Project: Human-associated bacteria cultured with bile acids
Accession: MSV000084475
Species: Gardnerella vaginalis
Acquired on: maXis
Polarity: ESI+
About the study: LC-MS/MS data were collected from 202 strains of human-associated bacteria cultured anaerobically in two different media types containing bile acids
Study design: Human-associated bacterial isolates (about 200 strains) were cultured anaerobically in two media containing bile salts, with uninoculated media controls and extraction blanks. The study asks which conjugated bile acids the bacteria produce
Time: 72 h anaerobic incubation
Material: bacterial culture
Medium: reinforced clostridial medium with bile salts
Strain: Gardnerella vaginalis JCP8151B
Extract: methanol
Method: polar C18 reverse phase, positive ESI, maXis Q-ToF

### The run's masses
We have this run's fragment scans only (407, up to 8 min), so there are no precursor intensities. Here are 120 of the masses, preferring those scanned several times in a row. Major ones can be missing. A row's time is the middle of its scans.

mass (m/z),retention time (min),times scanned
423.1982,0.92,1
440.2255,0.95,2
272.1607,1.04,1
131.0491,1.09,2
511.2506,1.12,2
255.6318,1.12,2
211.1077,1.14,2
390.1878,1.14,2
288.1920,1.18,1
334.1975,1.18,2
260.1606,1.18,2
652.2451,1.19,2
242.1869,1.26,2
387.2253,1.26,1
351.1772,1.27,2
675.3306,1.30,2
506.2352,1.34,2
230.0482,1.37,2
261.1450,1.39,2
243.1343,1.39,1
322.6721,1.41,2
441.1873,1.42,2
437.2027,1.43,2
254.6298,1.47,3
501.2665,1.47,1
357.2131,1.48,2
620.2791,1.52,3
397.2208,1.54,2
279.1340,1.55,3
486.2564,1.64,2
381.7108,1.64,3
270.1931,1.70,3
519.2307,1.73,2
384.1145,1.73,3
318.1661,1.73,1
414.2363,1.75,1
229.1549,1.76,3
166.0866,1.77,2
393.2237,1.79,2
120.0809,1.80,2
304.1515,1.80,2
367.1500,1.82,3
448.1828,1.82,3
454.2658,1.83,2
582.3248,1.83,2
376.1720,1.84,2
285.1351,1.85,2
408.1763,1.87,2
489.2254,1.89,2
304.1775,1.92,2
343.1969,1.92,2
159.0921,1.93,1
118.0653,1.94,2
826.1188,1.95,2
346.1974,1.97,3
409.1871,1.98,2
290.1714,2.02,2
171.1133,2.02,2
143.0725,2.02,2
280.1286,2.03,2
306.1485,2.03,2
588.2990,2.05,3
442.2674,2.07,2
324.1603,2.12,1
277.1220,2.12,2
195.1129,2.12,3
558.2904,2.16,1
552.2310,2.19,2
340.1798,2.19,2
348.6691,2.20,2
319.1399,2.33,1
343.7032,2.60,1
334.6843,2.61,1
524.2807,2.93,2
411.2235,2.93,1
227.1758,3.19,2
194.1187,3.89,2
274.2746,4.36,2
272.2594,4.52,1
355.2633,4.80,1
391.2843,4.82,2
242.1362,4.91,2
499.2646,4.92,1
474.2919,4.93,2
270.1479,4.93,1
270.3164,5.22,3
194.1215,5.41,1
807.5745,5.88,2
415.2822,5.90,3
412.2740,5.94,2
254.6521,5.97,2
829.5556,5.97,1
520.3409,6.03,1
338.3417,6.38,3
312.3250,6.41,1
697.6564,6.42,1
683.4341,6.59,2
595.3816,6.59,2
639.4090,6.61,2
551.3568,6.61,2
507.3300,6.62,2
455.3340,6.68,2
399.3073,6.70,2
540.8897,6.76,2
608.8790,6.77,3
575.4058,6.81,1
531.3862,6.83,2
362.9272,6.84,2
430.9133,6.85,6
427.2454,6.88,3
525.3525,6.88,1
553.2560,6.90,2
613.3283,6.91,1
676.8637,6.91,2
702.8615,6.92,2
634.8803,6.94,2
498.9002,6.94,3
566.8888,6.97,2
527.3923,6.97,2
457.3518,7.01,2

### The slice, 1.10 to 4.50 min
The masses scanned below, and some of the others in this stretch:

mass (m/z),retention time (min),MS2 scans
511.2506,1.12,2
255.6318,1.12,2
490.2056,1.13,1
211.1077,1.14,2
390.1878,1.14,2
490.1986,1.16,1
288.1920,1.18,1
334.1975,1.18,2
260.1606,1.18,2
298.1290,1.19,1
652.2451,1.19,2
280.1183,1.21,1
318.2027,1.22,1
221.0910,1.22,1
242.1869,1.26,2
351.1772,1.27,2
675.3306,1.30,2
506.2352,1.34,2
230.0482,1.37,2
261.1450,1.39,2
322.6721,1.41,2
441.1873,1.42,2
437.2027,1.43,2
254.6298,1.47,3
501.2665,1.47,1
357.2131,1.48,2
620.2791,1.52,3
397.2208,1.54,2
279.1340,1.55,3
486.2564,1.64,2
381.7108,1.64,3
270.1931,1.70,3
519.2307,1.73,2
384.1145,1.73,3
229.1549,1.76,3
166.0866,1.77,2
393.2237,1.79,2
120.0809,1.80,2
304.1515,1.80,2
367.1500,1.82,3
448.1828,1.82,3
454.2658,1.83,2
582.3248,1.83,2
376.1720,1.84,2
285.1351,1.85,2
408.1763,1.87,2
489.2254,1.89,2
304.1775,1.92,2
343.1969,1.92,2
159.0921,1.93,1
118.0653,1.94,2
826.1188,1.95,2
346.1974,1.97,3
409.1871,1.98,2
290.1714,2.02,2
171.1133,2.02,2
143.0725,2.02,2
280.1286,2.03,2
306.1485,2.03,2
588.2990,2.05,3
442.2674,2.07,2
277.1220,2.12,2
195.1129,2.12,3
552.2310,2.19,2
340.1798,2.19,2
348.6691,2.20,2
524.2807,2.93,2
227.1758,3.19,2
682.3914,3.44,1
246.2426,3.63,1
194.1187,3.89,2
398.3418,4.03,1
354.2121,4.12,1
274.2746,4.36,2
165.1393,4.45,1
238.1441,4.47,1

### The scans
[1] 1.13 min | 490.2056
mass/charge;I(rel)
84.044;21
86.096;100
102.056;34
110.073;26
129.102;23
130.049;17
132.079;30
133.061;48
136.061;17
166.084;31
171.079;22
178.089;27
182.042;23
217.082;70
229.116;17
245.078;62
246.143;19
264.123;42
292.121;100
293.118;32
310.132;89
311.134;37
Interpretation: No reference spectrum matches. No confident formula. By mass alone: 130.049 C5H8NO3+, 86.096 C5H12N+, 84.044 C4H6NO+.

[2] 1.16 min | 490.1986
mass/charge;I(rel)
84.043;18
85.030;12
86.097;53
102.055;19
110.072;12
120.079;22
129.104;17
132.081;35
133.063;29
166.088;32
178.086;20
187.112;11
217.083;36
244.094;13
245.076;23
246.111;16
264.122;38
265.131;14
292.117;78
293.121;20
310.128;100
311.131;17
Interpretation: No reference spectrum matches. No confident formula. By mass alone: 132.081 C9H10N+, 102.055 C4H8NO2+, 86.097 C5H12N+.

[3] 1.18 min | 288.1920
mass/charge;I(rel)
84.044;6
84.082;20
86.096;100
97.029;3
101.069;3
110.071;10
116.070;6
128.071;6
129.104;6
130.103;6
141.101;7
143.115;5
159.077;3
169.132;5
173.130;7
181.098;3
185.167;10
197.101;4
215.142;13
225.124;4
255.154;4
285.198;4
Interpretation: Tentative composition C13H26N3O4+. Confidence 0.53.
Chance of each structure for C13H25N3O4 [M+H]+:
  Gly-Ile-Val, CCC(C)C(NC(=O)CN)C(=O)NC(C(=O)O)C(C)C (14%)
  Val-Ile-Gly, CCC(C)C(NC(=O)C(N)C(C)C)C(=O)NCC(=O)O (5%)
  Ile-Gly-Val, CCC(C)C(N)C(=O)NCC(=O)NC(C(=O)O)C(C)C (4%)
  Leu-Gly-Val, CC(C)CC(N)C(=O)NCC(=O)NC(C(=O)O)C(C)C (4%)
  other (73%)
Peak formulas, by exact mass:
  215.142 C13H17N3+•
  141.101 C7H13N2O+
  128.071 C6H10NO2+
  116.070 C5H10NO2+
  110.071 C5H8N3+
  86.096 C5H12N+
  84.082 C5H10N+
  84.044 C4H6NO+

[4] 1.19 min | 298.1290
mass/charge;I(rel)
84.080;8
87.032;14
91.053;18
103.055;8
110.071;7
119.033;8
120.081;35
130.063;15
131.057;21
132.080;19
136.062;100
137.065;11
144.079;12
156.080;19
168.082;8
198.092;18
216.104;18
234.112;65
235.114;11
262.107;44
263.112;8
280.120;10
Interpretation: C14H20NO6+; most likely C14H19NO6 as [M+H]+. No structure assigned. Confidence 0.88.
Chance of each structure for C14H19NO6 [M+H]+:
  O=C(O)C(Cc1ccccc1)NCC1(O)OCC(O)C1O (38%)
  O=CC(O)C(O)C(O)CNC(Cc1ccccc1)C(=O)O (in silico) (3%)
  other (59%)
Peak formulas, by exact mass:
  262.107 C14H16NO4+ (2 H2O lost)
  234.112 C13H16NO3+ (CH2O2 + H2O lost)
  198.092 C13H12NO+
  156.080 C11H10N+
  132.080 C9H10N+
  120.081 C8H10N+
  119.033 C4H7O4+
  103.055 C8H7+
  84.080 C5H10N+

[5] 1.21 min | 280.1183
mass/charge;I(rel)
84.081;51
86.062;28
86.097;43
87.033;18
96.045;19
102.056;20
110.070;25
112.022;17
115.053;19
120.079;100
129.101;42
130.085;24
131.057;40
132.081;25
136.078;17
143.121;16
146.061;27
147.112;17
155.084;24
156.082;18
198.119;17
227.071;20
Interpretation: Appears at about the same time as scan 4, and the two masses fit one molecule, C14H19NO6, as [M+H]+ there and [M+H-H2O]+ here. That would make the ion C14H18NO5+.

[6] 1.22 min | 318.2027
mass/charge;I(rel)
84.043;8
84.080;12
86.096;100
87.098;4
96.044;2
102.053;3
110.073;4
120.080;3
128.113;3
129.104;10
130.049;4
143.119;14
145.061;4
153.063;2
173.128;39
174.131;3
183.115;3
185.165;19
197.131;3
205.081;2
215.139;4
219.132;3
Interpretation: C14H28N3O5+; most likely C14H27N3O5 as [M+H]+. No structure assigned. Confidence 0.87.
Chance of each structure for C14H27N3O5 [M+H]+:
  Val-Leu-Ser, CC(C)CC(NC(=O)C(N)C(C)C)C(=O)NC(CO)C(=O)O (7%)
  Leu-Ser-Val, CC(C)CC(N)C(=O)NC(CO)C(=O)NC(C(=O)O)C(C)C (4%)
  Ser-Leu-Val, CC(C)CC(NC(=O)C(N)CO)C(=O)NC(C(=O)O)C(C)C (4%)
  Val-Ile-Ser, CCC(C)C(NC(=O)C(N)C(C)C)C(=O)NC(CO)C(=O)O (3%)
  other (82%)
Peak formulas, by exact mass:
  215.139 C10H19N2O3+
  185.165 C10H21N2O+
  173.128 C8H17N2O2+
  145.061 C5H9N2O3+
  143.119 C7H15N2O+
  86.096 C5H12N+

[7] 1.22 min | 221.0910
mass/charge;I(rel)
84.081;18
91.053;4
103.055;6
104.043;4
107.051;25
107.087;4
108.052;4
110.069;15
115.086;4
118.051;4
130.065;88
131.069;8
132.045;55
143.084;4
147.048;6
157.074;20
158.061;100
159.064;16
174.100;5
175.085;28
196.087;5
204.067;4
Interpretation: C11H13N2O3+; most likely C11H12N2O3 as [M+H]+. No structure assigned. This scan alone may not settle the call. Confidence 0.83.
Chance of each structure for C11H12N2O3 [M+H]+:
  Oxindolylalanine, NC(CC1C(=O)Nc2ccccc21)C(=O)O (45%)
  other (55%)
Peak formulas, by exact mass:
  158.061 C10H8NO+ (CH5NO2 lost)
  132.045 C8H6NO+ (C3H7NO2 lost)
  130.065 C9H8N+ (C2H5NO3 lost)
  84.081 C5H10N+

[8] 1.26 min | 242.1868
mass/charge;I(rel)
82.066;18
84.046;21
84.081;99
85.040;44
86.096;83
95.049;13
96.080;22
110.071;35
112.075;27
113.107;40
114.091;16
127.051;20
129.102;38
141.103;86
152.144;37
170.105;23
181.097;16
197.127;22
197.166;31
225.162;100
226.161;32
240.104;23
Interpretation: C12H24N3O2+; most likely C12H23N3O2 as [M+H]+. No structure assigned. Confidence 0.82. Likely class: Carboxylic acids and derivatives.
Chance of each structure for C12H23N3O2 [M+H]+:
  3-(4-aminobutyl)-6-(2-methylpropyl)piperazine-2,5-dione, CC(C)CC1NC(=O)C(CCCCN)NC1=O (27%)
  3-(4-aminobutyl)-6-[(2S)-butan-2-yl]piperazine-2,5-dione, CCC(C)C1NC(=O)C(CCCCN)NC1=O (in silico) (8%)
  other (65%)
Peak formulas, by exact mass:
  197.166 C11H21N2O+ (CH3NO lost)
  197.127 C10H17N2O2+ (C2H7N lost)
  152.144 C10H18N+ (C2H6N2O2 lost)
  129.102 C6H13N2O+
  127.051 C5H7N2O2+
  114.091 C6H12NO+
  113.107 C6H13N2+
  112.075 C6H10NO+
  110.071 C5H8N3+
  96.080 C6H10N+
  95.049 C6H7O+
  86.096 C5H12N+
  85.040 C3H5N2O+
  84.081 C5H10N+

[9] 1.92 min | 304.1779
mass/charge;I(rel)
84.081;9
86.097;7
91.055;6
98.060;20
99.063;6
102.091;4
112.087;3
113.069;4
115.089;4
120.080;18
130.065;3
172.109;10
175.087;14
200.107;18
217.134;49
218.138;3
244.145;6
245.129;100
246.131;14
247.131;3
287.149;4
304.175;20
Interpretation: [M+H]+ of C15H21N5O2; probably N=C(N)NCCCC1NC(=O)C(Cc2ccccc2)NC1=O or a near isomer. Confidence 0.73. Likely class: Carboxylic acids and derivatives.
Peak formulas, by exact mass:
  304.175 C15H22N5O2+ (precursor)
  245.129 C14H17N2O2+ (CH5N3 lost)
  244.145 C14H18N3O+ (CH4N2O lost)
  217.134 C13H17N2O+ (C2H5N3O lost)
  200.107 C13H14NO+
  175.087 C10H11N2O+
  120.080 C8H10N+
  102.091 C5H12NO+
  98.060 C5H8NO+
  91.055 C7H7+
  84.081 C5H10N+

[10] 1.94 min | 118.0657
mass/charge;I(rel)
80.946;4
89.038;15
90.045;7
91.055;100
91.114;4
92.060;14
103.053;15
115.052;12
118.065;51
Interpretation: Ion formula C8H8N+; adduct and structure open. This scan alone may not settle the call. Confidence 0.96.
Peak formulas, by exact mass:
  118.065 C8H8N+ (precursor)
  91.055 C7H7+ (HCN lost)
  89.038 C7H5+ (CH3N lost)

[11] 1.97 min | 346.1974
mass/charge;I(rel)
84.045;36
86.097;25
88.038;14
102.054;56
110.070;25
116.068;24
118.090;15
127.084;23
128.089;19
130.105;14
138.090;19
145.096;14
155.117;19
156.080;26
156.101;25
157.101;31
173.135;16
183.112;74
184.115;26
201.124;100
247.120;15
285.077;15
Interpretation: Tentative composition C15H28N3O6+. This scan alone may not settle the call. Confidence 0.77.
Chance of each structure for C15H27N3O6 [M+H]+:
  Leu-Asp-Val, CC(C)CC(N)C(=O)NC(CC(=O)O)C(=O)NC(C(=O)O)C(C)C (10%)
  Asp-Ile-Val, CCC(C)C(NC(=O)C(N)CC(=O)O)C(=O)NC(C(=O)O)C(C)C (9%)
  Glu-Val-Val, CC(C)C(NC(=O)C(NC(=O)C(N)CCC(=O)O)C(C)C)C(=O)O (5%)
  Asp-Leu-Val, CC(C)CC(NC(=O)C(N)CC(=O)O)C(=O)NC(C(=O)O)C(C)C (4%)
  Ile-Asp-Val, CCC(C)C(N)C(=O)NC(CC(=O)O)C(=O)NC(C(=O)O)C(C)C (3%)
  other (69%)
Peak formulas, by exact mass:
  247.120 C14H17NO3+•
  201.124 C9H17N2O3+
  183.112 C9H15N2O2+
  157.101 C12H13+
  156.080 C11H10N+
  155.117 C8H15N2O+
  102.054 C4H8NO2+
  86.097 C5H12N+

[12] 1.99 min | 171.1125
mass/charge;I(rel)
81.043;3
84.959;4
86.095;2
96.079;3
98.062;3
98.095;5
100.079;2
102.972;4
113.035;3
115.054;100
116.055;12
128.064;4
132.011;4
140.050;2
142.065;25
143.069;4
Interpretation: Tentative composition C8H15N2O2+. Much of the strong signal is not assigned to this ion.

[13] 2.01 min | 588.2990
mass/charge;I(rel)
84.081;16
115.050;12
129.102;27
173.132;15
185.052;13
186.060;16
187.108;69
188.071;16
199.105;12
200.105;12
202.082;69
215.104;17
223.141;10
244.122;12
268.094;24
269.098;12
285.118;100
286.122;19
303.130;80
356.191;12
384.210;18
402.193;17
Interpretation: Tentative composition C24H42N7O10+. This scan alone may not settle the call. Confidence 0.72.
Peak formulas, by exact mass:
  384.210 C13H30N5O8+
  244.122 C14H16N2O2+•
  202.082 C7H12N3O4+
  199.105 C4H15N4O5+
  188.071 C11H10NO2+
  187.108 C8H15N2O3+
  173.132 C13H17+
  129.102 C6H13N2O+
  115.050 C4H7N2O2+
  84.081 C5H10N+

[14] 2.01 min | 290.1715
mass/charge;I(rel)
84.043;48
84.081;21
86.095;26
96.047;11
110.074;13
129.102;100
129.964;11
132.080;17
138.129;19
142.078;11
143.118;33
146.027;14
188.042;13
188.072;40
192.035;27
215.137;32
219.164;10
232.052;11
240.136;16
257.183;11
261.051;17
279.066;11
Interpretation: Ion formula C12H24N3O5+; adduct and structure open. This scan alone may not settle the call.

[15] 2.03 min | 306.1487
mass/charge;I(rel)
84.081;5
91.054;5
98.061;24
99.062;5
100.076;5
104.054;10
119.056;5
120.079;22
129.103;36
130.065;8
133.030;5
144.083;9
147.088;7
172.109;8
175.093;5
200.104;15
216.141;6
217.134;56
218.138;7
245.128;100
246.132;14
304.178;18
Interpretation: Tentative composition C12H24N3O4S+. This scan alone may not settle the call.

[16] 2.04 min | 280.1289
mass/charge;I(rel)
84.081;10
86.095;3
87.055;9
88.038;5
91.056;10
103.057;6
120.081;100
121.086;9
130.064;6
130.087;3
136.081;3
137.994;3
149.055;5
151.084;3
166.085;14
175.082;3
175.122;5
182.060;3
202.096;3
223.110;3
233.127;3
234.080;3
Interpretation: C13H18N3O4+; most likely C13H17N3O4 as [M+H]+. No structure assigned. Confidence 0.77. Likely class: Carboxylic acids and derivatives.
Peak formulas, by exact mass:
  149.055 C4H9N2O4+
  120.081 C8H10N+
  87.055 C3H7N2O+
  84.081 C5H10N+

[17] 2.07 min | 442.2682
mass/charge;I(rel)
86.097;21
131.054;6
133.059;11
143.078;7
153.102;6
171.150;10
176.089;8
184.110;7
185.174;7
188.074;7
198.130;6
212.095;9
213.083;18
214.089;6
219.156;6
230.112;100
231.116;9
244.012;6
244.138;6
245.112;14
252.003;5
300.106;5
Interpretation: Ion formula C20H36N5O6+; adduct and structure open. This scan alone may not settle the call.

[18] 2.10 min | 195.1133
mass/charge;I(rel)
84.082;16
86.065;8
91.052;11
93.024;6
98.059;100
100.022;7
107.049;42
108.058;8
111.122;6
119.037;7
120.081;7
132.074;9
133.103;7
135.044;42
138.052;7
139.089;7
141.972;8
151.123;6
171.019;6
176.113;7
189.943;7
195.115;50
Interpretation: Possibly a dimer of the ion at 98.059. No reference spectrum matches. Tentative formulas, best first: C10H15N2O2+ 0.34. By mass alone: 151.123 C9H15N2+, 120.081 C8H10N+, 84.082 C5H10N+.

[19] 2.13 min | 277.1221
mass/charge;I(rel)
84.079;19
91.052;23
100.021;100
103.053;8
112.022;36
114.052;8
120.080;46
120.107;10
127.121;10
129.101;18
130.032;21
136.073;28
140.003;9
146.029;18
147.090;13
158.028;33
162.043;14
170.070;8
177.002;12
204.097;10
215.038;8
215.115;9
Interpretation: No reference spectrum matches. Tentative formulas, best first: C11H21N2O4S+ 0.12. By mass alone: 120.080 C8H10N+, 103.053 C8H7+.

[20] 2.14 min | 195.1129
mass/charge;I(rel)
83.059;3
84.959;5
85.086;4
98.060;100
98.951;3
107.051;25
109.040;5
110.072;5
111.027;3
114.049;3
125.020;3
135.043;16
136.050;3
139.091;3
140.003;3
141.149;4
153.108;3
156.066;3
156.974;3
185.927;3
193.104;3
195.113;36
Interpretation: Ion formula C10H15N2O2+; adduct and structure open. This scan alone may not settle the call. Confidence 0.94.
Peak formulas, by exact mass:
  195.113 C10H15N2O2+ (precursor)
  135.043 C8H7O2+ (C2H8N2 lost)
  109.040 C5H5N2O+ (C5H10O lost)
  98.060 C5H8NO+ (C5H7NO lost)

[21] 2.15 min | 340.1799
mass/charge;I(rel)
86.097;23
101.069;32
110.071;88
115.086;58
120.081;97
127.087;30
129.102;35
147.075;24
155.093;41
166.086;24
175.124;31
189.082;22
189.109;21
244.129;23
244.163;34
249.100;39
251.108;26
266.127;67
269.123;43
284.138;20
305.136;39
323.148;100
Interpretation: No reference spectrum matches. No confident formula. By mass alone: 120.081 C8H10N+, 115.086 C5H11N2O+, 110.071 C5H8N3+, 86.097 C5H12N+.

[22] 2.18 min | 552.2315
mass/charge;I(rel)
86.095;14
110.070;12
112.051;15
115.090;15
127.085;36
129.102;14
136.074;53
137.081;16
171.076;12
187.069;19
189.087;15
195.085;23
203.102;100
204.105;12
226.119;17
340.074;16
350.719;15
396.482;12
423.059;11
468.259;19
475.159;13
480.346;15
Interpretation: C24H34N5O10+; most likely C24H33N5O10 as [M+H]+. No structure assigned. Confidence 0.85. Likely class: Polypeptides. This scan alone may not settle the call.
Chance of each structure for C24H33N5O10 [M+H]+:
  CC(NC(=O)C(N)CC(=O)O)C(=O)NC(Cc1ccc(O)cc1)C(=O)N1CCCC1C(=O)NC(CO)C(=O)O (44%)
  other (56%)
Peak formulas, by exact mass:
  340.074 C8H14N5O10+
  226.119 C10H16N3O3+
  203.102 C8H15N2O4+
  189.087 C7H13N2O4+
  187.069 C5H9N5O3+•
  171.076 C7H11N2O3+
  136.074 C6H8N4+•
  129.102 C6H13N2O+
  112.051 C4H6N3O+
  110.070 C5H8N3+

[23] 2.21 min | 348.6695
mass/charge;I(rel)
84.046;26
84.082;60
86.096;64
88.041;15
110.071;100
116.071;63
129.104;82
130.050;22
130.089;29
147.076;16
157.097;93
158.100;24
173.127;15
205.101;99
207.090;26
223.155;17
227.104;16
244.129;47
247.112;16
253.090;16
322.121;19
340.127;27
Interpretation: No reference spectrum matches. No confident formula. By mass alone: 147.076 C5H11N2O3+, 130.050 C5H8NO3+, 116.071 C5H10NO2+, 86.096 C5H12N+, 84.082 C5H10N+.

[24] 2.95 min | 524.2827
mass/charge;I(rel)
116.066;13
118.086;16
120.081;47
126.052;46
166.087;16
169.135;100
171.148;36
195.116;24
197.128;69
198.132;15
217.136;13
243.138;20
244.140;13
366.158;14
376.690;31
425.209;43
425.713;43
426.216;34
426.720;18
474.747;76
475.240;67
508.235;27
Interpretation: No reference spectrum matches. No confident formula. By mass alone: 166.087 C9H12NO2+, 120.081 C8H10N+, 118.086 C5H12NO2+.

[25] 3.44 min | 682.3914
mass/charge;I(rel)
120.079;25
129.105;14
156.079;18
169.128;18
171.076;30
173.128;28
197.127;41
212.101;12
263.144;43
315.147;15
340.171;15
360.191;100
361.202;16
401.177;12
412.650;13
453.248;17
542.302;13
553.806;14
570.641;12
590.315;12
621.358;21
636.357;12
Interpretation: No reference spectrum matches. No confident formula. By mass alone: 171.076 C7H11N2O3+.

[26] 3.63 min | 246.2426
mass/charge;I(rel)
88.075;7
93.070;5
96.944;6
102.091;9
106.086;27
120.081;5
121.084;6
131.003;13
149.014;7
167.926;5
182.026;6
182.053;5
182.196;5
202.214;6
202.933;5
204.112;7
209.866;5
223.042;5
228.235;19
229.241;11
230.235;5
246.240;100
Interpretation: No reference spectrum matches. No confident formula. By mass alone: 106.086 C4H12NO2+, 88.075 C4H10NO+.

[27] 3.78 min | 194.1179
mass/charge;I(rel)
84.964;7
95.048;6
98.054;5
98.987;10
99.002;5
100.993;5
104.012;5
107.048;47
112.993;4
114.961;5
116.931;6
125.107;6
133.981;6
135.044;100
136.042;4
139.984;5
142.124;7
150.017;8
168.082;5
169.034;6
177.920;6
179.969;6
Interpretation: Ion formula C11H16NO2+; adduct and structure open. This scan alone may not settle the call. Confidence 0.98.
Chance of each structure for C11H16NO2 [M]+:
  (4-carboxyphenyl)methyl-trimethylazanium, C[N+](C)(C)Cc1ccc(C(=O)O)cc1 (24%)
  other (76%)
Peak formulas, by exact mass:
  135.044 C8H7O2+ (C3H9N lost)
  95.048 C6H7O+ (C5H9NO lost)

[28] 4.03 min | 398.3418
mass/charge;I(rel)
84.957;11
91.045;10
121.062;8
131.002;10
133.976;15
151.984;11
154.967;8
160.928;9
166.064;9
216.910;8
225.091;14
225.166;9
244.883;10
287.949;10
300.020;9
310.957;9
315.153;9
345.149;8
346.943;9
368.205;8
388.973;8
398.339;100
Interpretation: Tentative composition C27H44NO+.

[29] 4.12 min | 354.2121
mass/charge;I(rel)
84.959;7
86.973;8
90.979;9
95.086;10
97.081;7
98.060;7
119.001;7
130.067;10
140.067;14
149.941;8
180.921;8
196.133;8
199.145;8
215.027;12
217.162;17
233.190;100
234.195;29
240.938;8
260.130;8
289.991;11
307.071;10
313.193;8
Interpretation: Tentative composition C19H32NO3S+. This scan alone may not settle the call. Confidence 0.73.
Peak formulas, by exact mass:
  260.130 C12H22NO3S+ (C7H10 lost)
  233.190 C16H25O+
  217.162 C12H25OS+
  196.133 C11H18NO2+
  98.060 C5H8NO+
  95.086 C7H11+

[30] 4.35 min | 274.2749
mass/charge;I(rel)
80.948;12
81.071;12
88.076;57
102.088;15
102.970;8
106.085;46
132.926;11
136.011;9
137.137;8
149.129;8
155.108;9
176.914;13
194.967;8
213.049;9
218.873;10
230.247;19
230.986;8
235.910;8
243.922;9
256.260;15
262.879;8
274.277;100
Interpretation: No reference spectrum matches. Tentative formulas, best first: C16H36NO2+ 0.51. Top candidate: [M+H]+ of C16H35NO2. Under C16H36NO2+: assigned product ions: 230.247 C14H32NO+, 106.085 C4H12NO2+, 88.076 C4H10NO+, 81.071 C6H9+.

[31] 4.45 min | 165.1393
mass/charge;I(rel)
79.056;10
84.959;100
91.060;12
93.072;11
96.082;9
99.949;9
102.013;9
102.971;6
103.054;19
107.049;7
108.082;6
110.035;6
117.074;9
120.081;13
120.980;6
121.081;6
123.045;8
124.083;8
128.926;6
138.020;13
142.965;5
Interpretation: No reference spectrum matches. No confident formula. Neutral losses: C2H7N to 120.081. By mass alone: 120.081 C8H10N+, 108.082 C7H10N+.

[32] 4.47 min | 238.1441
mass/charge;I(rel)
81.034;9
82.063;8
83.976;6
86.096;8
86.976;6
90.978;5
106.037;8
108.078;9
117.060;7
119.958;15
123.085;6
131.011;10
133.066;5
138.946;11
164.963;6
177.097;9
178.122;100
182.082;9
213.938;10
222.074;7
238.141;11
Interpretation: Tentative composition C13H20NO3+. Confidence 0.74.
Peak formulas, by exact mass:
  182.082 C9H12NO3+ (C4H8 lost)
  178.122 C11H16NO+ (C2H4O2 lost)
  86.096 C5H12N+
  81.034 C5H5O+

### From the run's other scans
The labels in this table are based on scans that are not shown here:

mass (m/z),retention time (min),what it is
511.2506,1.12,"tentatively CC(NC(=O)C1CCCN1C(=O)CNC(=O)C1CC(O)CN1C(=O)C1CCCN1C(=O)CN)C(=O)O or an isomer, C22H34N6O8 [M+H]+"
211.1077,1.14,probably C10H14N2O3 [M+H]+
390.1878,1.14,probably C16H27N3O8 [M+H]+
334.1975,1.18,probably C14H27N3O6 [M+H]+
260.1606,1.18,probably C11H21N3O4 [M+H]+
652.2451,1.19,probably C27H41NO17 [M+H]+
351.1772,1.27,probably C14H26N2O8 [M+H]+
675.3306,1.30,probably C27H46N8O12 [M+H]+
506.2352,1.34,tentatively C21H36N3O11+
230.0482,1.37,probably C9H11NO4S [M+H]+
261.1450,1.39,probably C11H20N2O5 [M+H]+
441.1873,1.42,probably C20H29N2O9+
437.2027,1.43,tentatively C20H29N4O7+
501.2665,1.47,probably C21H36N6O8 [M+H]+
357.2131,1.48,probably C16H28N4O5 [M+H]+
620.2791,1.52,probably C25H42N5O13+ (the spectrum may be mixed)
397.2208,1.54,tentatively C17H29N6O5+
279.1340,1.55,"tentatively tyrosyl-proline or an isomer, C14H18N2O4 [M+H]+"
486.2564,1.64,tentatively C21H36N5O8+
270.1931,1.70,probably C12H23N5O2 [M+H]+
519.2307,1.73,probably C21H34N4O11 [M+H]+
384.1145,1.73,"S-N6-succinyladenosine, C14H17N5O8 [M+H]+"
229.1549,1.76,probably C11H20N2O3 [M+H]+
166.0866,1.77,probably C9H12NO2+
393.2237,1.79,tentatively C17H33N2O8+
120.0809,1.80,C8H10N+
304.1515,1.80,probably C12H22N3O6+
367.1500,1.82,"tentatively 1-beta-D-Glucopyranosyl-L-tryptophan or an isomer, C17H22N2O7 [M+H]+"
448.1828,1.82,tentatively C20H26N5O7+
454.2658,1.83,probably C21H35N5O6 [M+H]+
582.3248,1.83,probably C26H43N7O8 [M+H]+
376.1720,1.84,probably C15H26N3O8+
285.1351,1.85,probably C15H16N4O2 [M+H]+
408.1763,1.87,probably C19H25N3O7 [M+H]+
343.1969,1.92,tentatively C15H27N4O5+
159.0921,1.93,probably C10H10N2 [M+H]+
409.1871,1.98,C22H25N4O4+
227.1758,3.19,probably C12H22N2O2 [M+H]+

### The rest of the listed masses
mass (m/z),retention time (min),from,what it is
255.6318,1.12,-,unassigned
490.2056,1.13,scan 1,unassigned
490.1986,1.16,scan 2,unassigned
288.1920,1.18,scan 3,tentatively C13H26N3O4+
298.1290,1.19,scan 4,probably C14H19NO6 [M+H]+
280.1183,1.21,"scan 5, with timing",probably [M+H-H2O]+ of the molecule that gives 298.1290 (C14H19NO6)
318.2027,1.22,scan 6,probably C14H27N3O5 [M+H]+
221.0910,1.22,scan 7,probably C11H12N2O3 [M+H]+
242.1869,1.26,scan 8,probably C12H23N3O2 [M+H]+
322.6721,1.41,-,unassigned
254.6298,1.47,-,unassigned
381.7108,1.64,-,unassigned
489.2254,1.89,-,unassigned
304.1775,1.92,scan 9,"likely N=C(N)NCCCC1NC(=O)C(Cc2ccccc2)NC1=O or an isomer, C15H21N5O2 [M+H]+"
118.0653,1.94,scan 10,probably C8H8N+
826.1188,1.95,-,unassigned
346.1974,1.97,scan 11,tentatively C15H28N3O6+
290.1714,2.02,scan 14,probably C12H24N3O5+
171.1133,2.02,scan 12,tentatively C8H15N2O2+ (the spectrum may be mixed)
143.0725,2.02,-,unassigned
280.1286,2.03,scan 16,probably C13H17N3O4 [M+H]+
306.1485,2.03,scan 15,tentatively C12H24N3O4S+
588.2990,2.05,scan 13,tentatively C24H42N7O10+
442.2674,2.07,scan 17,probably C20H36N5O6+
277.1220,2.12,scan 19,unassigned
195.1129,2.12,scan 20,probably C10H15N2O2+
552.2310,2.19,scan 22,probably C24H33N5O10 [M+H]+
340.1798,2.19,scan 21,unassigned
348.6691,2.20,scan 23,unassigned
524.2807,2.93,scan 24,unassigned
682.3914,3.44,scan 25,unassigned
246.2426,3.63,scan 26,unassigned
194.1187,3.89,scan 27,probably C11H16NO2+
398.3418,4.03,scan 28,tentatively C27H44NO+
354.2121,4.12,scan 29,tentatively C19H32NO3S+
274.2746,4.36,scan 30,unassigned
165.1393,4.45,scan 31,unassigned
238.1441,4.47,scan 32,tentatively C13H20NO3+

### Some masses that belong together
- At 1.19 min, 2 masses probably come from one molecule, C14H19NO6: 298.1290 [M+H]+ and 280.1183 [M+H-H2O]+.